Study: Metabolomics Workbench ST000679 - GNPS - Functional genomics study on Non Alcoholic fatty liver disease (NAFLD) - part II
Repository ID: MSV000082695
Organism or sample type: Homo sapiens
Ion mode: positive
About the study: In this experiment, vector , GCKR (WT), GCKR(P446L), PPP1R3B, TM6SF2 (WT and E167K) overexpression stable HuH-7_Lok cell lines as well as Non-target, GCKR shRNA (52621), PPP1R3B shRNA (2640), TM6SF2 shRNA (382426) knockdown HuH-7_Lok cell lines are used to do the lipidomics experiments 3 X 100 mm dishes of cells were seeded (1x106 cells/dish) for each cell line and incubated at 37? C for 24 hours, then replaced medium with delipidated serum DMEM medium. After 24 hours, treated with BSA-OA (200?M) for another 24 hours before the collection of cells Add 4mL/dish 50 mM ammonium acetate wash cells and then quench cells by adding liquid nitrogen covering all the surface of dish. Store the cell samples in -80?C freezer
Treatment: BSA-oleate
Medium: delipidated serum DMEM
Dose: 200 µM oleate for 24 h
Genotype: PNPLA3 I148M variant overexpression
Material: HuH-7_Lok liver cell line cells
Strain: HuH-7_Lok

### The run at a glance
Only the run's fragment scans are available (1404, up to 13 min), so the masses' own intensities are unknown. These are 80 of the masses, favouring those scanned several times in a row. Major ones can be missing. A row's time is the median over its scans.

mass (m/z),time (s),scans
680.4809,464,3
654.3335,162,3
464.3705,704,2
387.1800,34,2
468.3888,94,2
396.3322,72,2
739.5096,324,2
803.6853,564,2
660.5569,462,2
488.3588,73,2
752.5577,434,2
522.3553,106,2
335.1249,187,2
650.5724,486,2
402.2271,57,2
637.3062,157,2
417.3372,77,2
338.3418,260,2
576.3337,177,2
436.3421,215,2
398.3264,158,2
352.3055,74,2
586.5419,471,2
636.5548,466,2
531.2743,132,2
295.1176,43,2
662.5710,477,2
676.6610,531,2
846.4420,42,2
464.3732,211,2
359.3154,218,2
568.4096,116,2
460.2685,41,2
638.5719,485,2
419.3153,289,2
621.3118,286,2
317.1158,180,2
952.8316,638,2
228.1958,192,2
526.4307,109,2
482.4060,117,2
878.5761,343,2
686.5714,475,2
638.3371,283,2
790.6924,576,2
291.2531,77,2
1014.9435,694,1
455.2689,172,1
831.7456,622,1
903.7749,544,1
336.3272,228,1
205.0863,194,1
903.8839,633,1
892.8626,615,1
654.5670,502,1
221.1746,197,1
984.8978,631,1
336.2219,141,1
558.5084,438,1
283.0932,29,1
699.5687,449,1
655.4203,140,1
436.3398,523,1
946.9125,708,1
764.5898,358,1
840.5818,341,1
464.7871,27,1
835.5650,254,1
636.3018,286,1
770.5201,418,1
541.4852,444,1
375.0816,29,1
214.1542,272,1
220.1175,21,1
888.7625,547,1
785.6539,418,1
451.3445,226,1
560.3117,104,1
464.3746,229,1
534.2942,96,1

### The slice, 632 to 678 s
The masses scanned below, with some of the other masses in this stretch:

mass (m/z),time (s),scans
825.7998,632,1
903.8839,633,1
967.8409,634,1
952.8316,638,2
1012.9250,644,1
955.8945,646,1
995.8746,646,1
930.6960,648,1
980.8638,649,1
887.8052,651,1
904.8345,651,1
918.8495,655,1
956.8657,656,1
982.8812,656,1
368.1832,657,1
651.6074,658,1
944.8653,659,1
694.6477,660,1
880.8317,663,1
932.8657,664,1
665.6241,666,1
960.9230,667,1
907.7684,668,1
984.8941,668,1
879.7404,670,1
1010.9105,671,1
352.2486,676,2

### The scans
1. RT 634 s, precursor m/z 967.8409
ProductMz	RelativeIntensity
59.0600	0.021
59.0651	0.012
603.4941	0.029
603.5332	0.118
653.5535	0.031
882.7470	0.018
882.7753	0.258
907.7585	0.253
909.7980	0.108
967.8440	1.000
Ion formula probably C61H111N2O6+. Another ion of the same compound would help confirm this.

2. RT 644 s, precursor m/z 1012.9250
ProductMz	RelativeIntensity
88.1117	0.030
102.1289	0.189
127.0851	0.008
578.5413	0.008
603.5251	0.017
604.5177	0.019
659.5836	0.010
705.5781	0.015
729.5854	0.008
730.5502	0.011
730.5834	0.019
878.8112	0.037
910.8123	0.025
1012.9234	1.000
Ion formula probably C65H122NO6+. A better scan would help confirm this.

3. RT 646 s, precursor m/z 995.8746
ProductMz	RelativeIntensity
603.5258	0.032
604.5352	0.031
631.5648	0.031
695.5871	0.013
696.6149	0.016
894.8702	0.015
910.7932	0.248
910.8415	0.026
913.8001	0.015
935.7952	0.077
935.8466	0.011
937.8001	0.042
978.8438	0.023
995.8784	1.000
Ion formula probably C63H115N2O6+. Another ion of the same compound would help confirm this.

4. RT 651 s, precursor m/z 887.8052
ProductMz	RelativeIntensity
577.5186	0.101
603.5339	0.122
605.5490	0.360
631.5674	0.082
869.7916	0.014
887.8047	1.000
C57H107O6+; most likely C57H106O6 as [M+H]+. No structure assigned. A better scan would help confirm this.

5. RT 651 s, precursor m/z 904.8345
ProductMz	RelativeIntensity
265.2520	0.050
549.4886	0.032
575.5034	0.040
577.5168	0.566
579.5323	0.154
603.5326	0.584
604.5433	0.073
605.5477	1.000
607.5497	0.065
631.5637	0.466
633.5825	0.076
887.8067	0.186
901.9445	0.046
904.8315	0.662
Appears at about the same time as scan 4, and the two masses fit one molecule, C57H106O6, as [M+H]+ there and [M+NH4]+ here. Assigned ions: 887.8067 C57H107O6+, 631.5637 C41H75O4+, 605.5477 C39H73O4+, 603.5326 C39H71O4+, 579.5323 C37H71O4+, 577.5168 C37H69O4+. [M+NH4]+ of TG 54:2, C57H106O6 (rule-based lipid annotation). Sum composition; the individual chains are not resolved.

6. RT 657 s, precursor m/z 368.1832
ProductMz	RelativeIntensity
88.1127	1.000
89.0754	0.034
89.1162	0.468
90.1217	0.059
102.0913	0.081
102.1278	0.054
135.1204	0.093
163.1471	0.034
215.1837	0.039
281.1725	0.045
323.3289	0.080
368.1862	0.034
Small ions: 102.1278 C6H16N+, 88.1127 C5H14N+.

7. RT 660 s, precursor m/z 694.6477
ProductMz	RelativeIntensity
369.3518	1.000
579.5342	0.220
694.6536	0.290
Ion formula probably C47H84NO2+.

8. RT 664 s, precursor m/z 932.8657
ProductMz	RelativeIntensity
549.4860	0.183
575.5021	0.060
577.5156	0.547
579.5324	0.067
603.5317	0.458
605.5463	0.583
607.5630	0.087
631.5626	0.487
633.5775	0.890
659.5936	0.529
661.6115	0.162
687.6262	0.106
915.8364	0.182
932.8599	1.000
[M+NH4]+ of TG 56:2, C59H110O6 (rule-based lipid annotation).

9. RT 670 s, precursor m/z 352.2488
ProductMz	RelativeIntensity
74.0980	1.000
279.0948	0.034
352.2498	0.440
The ion is C20H34NO4+. A better scan would help confirm this.

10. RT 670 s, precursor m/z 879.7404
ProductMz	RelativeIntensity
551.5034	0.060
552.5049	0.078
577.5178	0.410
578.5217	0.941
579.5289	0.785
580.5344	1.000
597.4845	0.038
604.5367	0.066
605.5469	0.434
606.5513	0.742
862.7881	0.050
Ion formula probably C55H100NaO6+. This spectrum alone may not be enough to confirm it.

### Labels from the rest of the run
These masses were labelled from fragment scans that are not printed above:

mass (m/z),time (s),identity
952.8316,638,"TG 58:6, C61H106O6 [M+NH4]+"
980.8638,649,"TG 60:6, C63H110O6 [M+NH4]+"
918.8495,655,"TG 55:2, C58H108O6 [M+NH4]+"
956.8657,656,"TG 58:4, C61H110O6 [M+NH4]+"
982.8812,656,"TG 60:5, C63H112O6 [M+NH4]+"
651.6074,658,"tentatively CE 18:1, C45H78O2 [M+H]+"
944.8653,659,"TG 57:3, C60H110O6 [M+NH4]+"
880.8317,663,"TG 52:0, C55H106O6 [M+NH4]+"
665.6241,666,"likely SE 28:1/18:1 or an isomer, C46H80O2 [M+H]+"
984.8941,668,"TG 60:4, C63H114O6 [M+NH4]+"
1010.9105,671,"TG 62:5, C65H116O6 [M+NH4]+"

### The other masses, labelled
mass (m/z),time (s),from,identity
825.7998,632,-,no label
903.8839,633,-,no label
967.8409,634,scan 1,tentatively C61H111N2O6+
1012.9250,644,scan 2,tentatively C65H122NO6+
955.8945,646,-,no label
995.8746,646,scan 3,tentatively C63H115N2O6+
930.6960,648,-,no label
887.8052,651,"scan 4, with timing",probably [M+H]+ of the molecule that gives 904.8345 (TG 54:2)
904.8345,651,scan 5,"TG 54:2, C57H106O6 [M+NH4]+"
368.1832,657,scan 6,no label
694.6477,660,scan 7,tentatively C47H84NO2+
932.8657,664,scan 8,"TG 56:2, C59H110O6 [M+NH4]+"
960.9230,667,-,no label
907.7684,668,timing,probably [M+2Na-H]+ of the molecule that gives 880.8317 (TG 52:0)
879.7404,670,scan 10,tentatively C55H100NaO6+
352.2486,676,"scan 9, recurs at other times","probably C20H34NO4+ (perhaps background, or a peak's tail)"

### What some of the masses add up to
- At 651 s, 2 masses probably come from one molecule, TG 54:2 (C57H106O6): 904.8345 [M+NH4]+ and 887.8052 [M+H]+.
- At 663 s, 2 masses probably come from one molecule, TG 52:0 (C55H106O6): 880.8317 [M+NH4]+ and 907.7684 [M+2Na-H]+.